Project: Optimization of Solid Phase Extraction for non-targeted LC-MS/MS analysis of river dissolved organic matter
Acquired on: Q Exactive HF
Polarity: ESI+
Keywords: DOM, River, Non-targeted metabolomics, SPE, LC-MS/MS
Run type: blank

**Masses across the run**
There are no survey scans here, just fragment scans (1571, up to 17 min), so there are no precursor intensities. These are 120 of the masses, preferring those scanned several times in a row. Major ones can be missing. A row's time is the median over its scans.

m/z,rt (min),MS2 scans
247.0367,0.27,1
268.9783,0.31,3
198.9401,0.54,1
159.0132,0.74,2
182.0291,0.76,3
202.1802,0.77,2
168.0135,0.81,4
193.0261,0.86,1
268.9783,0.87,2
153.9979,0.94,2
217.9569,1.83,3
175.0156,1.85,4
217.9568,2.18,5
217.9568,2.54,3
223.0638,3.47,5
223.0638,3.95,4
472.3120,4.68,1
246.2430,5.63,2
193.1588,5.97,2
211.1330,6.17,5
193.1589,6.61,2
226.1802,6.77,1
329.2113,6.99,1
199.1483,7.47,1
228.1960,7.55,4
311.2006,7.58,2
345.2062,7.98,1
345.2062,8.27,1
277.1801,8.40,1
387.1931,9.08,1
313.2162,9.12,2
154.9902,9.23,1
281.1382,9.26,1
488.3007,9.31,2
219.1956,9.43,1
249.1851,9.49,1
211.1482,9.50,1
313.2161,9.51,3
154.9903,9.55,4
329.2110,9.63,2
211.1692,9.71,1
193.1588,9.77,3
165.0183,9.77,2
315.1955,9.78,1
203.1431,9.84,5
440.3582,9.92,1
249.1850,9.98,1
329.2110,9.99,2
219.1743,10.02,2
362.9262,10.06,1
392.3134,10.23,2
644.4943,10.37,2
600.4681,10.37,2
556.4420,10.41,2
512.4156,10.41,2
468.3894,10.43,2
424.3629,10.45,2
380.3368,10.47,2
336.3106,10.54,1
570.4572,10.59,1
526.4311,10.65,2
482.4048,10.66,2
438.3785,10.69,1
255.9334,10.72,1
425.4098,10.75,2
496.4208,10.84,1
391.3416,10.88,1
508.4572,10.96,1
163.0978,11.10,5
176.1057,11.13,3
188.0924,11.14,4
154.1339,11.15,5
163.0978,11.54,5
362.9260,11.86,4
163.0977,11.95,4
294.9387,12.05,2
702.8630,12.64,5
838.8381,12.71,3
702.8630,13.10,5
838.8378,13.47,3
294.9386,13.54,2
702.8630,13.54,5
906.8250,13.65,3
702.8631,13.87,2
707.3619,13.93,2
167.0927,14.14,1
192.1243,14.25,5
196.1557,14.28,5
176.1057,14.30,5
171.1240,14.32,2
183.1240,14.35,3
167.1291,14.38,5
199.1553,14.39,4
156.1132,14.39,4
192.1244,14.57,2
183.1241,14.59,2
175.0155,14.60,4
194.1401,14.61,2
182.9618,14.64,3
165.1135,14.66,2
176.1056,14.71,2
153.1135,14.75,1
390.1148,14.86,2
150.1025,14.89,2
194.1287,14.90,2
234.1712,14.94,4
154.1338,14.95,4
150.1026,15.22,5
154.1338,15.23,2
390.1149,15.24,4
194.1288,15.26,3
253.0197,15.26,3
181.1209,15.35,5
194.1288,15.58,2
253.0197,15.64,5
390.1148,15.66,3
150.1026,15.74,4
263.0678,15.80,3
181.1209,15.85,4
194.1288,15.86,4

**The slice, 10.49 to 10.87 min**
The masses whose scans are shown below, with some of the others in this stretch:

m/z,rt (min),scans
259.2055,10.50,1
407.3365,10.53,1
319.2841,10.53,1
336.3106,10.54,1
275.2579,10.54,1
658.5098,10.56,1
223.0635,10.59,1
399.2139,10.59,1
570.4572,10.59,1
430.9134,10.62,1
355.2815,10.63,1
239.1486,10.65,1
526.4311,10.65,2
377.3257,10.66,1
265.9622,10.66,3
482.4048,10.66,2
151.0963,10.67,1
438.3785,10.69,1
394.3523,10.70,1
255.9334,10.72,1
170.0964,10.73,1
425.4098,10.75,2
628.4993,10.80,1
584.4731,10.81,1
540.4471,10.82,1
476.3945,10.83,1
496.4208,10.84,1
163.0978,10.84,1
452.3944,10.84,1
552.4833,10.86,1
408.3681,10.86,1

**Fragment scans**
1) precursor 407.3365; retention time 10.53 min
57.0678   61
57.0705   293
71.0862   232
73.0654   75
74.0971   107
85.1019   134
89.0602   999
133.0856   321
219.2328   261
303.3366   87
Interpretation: [M+H]+ of C22H46O6; probably Laureth-5, CCCCCCCCCCCCOCCOCCOCCOCCOCCO or a near isomer. Confidence 0.85. Likely class: Organooxygen compounds.
Fragment ions: 85.1019 = C6H13+; 73.0654 = C4H9O+; 71.0862 = C5H11+; 57.0705 = C4H9+

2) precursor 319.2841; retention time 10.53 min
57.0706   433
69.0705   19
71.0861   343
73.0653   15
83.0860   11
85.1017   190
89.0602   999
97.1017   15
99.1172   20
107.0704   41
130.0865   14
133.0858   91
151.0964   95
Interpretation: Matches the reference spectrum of Triethylene Glycol Monododecyl Ether. Formula C18H38O4, ion [M+H]+, structure CCCCCCCCCCCCOCCOCCOCCO. Chain isomers are possible.
Fragment ions: 151.0964 = C6H15O4+ (loss of C12H24); 107.0704 = C4H11O3+; 99.1172 = C7H15+; 97.1017 = C7H13+; 85.1017 = C6H13+; 73.0653 = C4H9O+; 71.0861 = C5H11+; 57.0706 = C4H9+

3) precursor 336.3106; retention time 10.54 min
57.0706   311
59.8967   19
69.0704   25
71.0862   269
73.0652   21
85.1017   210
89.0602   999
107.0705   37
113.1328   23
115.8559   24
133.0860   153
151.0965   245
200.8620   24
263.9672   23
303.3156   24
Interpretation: Appears at about the same time as scan 2, and the two masses fit one molecule, C18H38O4, as [M+H]+ there and [M+NH4]+ here. [M+NH4]+ of C18H38O4; probably Triethylene Glycol Monododecyl Ether, CCCCCCCCCCCCOCCOCCOCCO or a near isomer. Confidence 0.78. Likely class: Organooxygen compounds.
Fragment ions: 151.0965 = C6H15O4+ (loss of C12H27N); 85.1017 = C6H13+; 71.0862 = C5H11+; 57.0706 = C4H9+

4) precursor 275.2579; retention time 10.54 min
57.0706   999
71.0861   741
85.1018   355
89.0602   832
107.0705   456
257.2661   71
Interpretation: [M+H]+ of C16H34O3; probably 2-(2-dodecoxyethoxy)ethanol, CCCCCCCCCCCCOCCOCCO or a near isomer. Confidence 0.77.
Fragment ions: 107.0705 = C4H11O3+ (loss of C12H24); 85.1018 = C6H13+ (loss of C10H22O3); 71.0861 = C5H11+; 57.0706 = C4H9+

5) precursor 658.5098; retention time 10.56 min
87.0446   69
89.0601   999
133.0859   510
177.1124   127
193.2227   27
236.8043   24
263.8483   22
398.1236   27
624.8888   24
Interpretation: Ion C33H72NO11+, likely [M+NH4]+ of C33H68O11; structure open. Confidence 0.78. Likely class: Organooxygen compounds.
Chance of each structure for C33H68O11 [M+NH4]+: C13-Alcohol-10-ethoxylate, CCCCCCCCCCCCCOCCOCCOCCOCCOCCOCCOCCOCCOCCOCCO (23%); CCCCCCCCCCCC(C)OCCOCCOCCOCCOCCOCCOCCOCCOCCOCCO (20%); CC(C)CCCCCCCCCCOCCOCCOCCOCCOCCOCCOCCOCCOCCOCCO (5%); not listed (52%)
Fragment ions: 177.1124 = C8H17O4+; 133.0859 = C6H13O3+; 89.0601 = C4H9O2+; 87.0446 = C4H7O2+

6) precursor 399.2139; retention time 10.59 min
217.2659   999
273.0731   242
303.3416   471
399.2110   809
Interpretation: Tentative composition C22H32NaO5+.

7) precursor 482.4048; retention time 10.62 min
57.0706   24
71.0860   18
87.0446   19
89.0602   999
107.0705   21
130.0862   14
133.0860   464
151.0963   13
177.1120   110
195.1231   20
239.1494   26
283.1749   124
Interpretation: Ion C25H56NO7+, likely [M+NH4]+ of C25H52O7; structure open. Confidence 0.89. Likely class: Organooxygen compounds.
Chance of each structure for C25H52O7 [M+NH4]+: CCCCCCCCCCCCCOCCOCCOCCOCCOCCOCCO (27%); CCCCCCCCCCCC(C)OCCOCCOCCOCCOCCOCCO (in silico) (8%); not listed (65%)
Fragment ions: 283.1749 = C12H27O7+ (loss of C13H29N)

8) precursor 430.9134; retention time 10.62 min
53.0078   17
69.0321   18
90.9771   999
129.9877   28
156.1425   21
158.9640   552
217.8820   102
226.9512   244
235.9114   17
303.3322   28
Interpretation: Reads as salt cluster ion. Confidence 0.84.

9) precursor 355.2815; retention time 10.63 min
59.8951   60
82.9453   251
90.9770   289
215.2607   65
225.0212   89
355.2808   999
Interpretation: The ion is C19H40NaO4+. This ion alone may not settle the call.

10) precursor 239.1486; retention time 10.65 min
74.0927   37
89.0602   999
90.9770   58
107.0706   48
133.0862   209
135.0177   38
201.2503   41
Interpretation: [M+H]+ of C10H22O6; probably pentaethylene glycol, OCCOCCOCCOCCOCCO or a near isomer. Confidence 0.80. Likely class: Organooxygen compounds.
Chance of each structure for C10H22O6 [M+H]+: pentaethylene glycol, OCCOCCOCCOCCOCCO (44%); not listed (56%)
Fragment ions: 133.0862 = C6H13O3+ (loss of C4H10O3); 107.0706 = C4H11O3+ (loss of C6H12O3); 89.0602 = C4H9O2+ (loss of C6H14O4)

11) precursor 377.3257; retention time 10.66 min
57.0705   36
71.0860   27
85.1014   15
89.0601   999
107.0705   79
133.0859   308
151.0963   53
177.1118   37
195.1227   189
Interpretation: [M+H]+ of C21H44O5; a weak lead is 2-[2-[2-(2-tridecoxyethoxy)ethoxy]ethoxy]ethanol, CCCCCCCCCCCCCOCCOCCOCCOCCO or something close to it. Confidence 0.58. Likely class: Organooxygen compounds.
Fragment ions: 195.1227 = C8H19O5+ (loss of C13H26); 151.0963 = C6H15O4+; 107.0705 = C4H11O3+

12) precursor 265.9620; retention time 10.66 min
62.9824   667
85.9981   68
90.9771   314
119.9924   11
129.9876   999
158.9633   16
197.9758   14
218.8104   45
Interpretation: Reads as inorganic or metal-containing ion. Confidence 0.80.

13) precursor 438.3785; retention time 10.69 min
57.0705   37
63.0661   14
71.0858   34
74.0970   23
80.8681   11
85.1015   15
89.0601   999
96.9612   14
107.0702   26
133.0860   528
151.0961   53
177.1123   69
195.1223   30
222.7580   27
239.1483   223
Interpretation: Ion C23H52NO6+, likely [M+NH4]+ of C23H48O6; structure open. Confidence 0.89.
Chance of each structure for C23H48O6 [M+NH4]+: 2-[2-[2-[2-(2-tridecoxyethoxy)ethoxy]ethoxy]ethoxy]ethanol, CCCCCCCCCCCCCOCCOCCOCCOCCOCCO (20%); CCCCCCCCCCCC(C)OCCOCCOCCOCCOCCO (in silico) (11%); not listed (69%)
Fragment ions: 151.0961 = C6H15O4+

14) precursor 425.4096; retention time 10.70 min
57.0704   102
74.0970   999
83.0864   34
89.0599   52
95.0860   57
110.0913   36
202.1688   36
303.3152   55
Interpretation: Tentative formulas, best first: C26H53N2O2+, score 0.76. Top candidate: [M+H]+ of C26H52N2O2. Under C26H53N2O2+: fragments: 95.0860 C7H11+, 74.0970 C4H12N+, 57.0704 C4H9+.

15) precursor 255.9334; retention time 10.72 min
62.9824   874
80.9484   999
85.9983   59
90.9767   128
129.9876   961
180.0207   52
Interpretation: Reads as inorganic or metal-containing ion. Confidence 0.80.

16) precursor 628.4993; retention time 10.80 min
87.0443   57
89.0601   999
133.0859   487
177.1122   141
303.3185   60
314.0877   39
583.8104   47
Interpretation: [M+NH4]+ of C32H66O10; a weak lead is CCCCCCCCCCCCCCOCCOCCOCCOCCOCCOCCOCCOCCOCCO or something close to it. Confidence 0.65.
Fragment ions: 177.1122 = C8H17O4+; 133.0859 = C6H13O3+; 89.0601 = C4H9O2+; 87.0443 = C4H7O2+

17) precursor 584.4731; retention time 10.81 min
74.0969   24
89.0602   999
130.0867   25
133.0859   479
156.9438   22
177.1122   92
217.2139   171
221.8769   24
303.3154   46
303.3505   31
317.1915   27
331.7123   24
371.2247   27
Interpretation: [M+NH4]+ of C30H62O9; a weak lead is CCCCCCCCCCCCCCOCCOCCOCCOCCOCCOCCOCCOCCO or something close to it. Confidence 0.59. Likely class: Organooxygen compounds.
Fragment ions: 177.1122 = C8H17O4+; 133.0859 = C6H13O3+; 89.0602 = C4H9O2+

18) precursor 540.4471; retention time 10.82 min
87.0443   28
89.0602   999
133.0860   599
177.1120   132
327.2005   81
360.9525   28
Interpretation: [M+NH4]+ of C28H58O8; a weak lead is CCCCCCCCCCCCCCOCCOCCOCCOCCOCCOCCOCCO or something close to it. Confidence 0.60. Likely class: Organooxygen compounds.

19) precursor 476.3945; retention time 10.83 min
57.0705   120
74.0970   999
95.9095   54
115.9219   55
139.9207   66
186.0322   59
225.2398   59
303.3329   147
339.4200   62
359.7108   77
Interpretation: Tentative formulas, best first: C26H54NO6+, score 0.56. By mass alone: 74.0970 C4H12N+, 57.0705 C4H9+.

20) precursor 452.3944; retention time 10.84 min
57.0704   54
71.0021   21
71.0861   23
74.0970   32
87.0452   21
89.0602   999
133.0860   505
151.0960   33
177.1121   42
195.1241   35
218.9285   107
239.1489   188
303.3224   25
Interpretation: [M+NH4]+ of C24H50O6; probably CCCCCCCCCCCCCCOCCOCCOCCOCCOCCO or a near isomer. Confidence 0.74. Likely class: Organooxygen compounds.
Fragment ions: 239.1489 = C10H23O6+; 57.0704 = C4H9+

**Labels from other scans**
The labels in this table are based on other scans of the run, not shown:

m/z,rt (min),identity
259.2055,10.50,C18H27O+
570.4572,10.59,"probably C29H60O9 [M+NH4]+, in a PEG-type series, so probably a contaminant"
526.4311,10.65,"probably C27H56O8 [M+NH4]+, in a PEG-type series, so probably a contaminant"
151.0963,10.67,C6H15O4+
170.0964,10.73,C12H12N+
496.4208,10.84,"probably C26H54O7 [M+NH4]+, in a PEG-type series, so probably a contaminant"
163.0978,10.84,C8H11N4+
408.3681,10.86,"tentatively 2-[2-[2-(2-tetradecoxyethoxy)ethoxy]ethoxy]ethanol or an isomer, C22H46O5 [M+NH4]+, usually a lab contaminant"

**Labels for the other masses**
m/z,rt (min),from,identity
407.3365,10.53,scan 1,"likely Laureth-5 or an isomer, C22H46O6 [M+H]+, usually a lab contaminant"
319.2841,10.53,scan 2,"putatively Triethylene Glycol Monododecyl Ether or an isomer, C18H38O4 [M+H]+, usually a lab contaminant"
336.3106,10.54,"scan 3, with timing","probably [M+NH4]+ of the molecule that gives 319.2841 (putatively Triethylene Glycol Monododecyl Ether or an isomer), usually a lab contaminant"
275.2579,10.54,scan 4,"likely 2-(2-dodecoxyethoxy)ethanol or an isomer, C16H34O3 [M+H]+, usually a lab contaminant"
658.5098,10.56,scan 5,probably C33H68O11 [M+NH4]+
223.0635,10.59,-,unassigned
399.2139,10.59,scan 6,tentatively C22H32NaO5+
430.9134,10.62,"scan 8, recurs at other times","probably a salt cluster ion (perhaps background, or a peak's tail)"
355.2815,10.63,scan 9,probably C19H40NaO4+
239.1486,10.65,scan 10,"likely pentaethylene glycol or an isomer, C10H22O6 [M+H]+, usually a lab contaminant"
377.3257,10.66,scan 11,"tentatively 2-[2-[2-(2-tridecoxyethoxy)ethoxy]ethoxy]ethanol or an isomer, C21H44O5 [M+H]+, usually a lab contaminant"
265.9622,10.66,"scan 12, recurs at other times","probably an inorganic or metal-containing ion (perhaps background, or a peak's tail)"
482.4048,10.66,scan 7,"probably C25H52O7 [M+NH4]+, in a PEG-type series, so probably a contaminant"
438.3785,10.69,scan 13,"probably C23H48O6 [M+NH4]+, in a PEG-type series, so probably a contaminant"
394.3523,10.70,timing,"probably [M+NH4]+ of the molecule that gives 377.3257 (C21H44O5), usually a lab contaminant"
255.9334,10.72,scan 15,probably an inorganic or metal-containing ion
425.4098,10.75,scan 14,unassigned
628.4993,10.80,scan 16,"tentatively CCCCCCCCCCCCCCOCCOCCOCCOCCOCCOCCOCCOCCOCCO or an isomer, C32H66O10 [M+NH4]+, usually a lab contaminant"
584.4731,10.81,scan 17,"tentatively CCCCCCCCCCCCCCOCCOCCOCCOCCOCCOCCOCCOCCO or an isomer, C30H62O9 [M+NH4]+, usually a lab contaminant"
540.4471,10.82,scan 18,"tentatively CCCCCCCCCCCCCCOCCOCCOCCOCCOCCOCCOCCO or an isomer, C28H58O8 [M+NH4]+, usually a lab contaminant"
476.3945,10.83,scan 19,unassigned
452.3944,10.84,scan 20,"likely CCCCCCCCCCCCCCOCCOCCOCCOCCOCCO or an isomer, C24H50O6 [M+NH4]+, usually a lab contaminant"
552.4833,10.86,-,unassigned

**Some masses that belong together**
- At 10.53 min, 2 masses probably come from one molecule, putatively Triethylene Glycol Monododecyl Ether or an isomer (C18H38O4), usually a lab contaminant: 319.2841 [M+H]+ and 336.3106 [M+NH4]+.
- At 10.66 min, 2 masses probably come from one molecule, tentatively 2-[2-[2-(2-tridecoxyethoxy)ethoxy]ethoxy]ethanol or an isomer (C21H44O5), usually a lab contaminant: 377.3257 [M+H]+ and 394.3523 [M+NH4]+.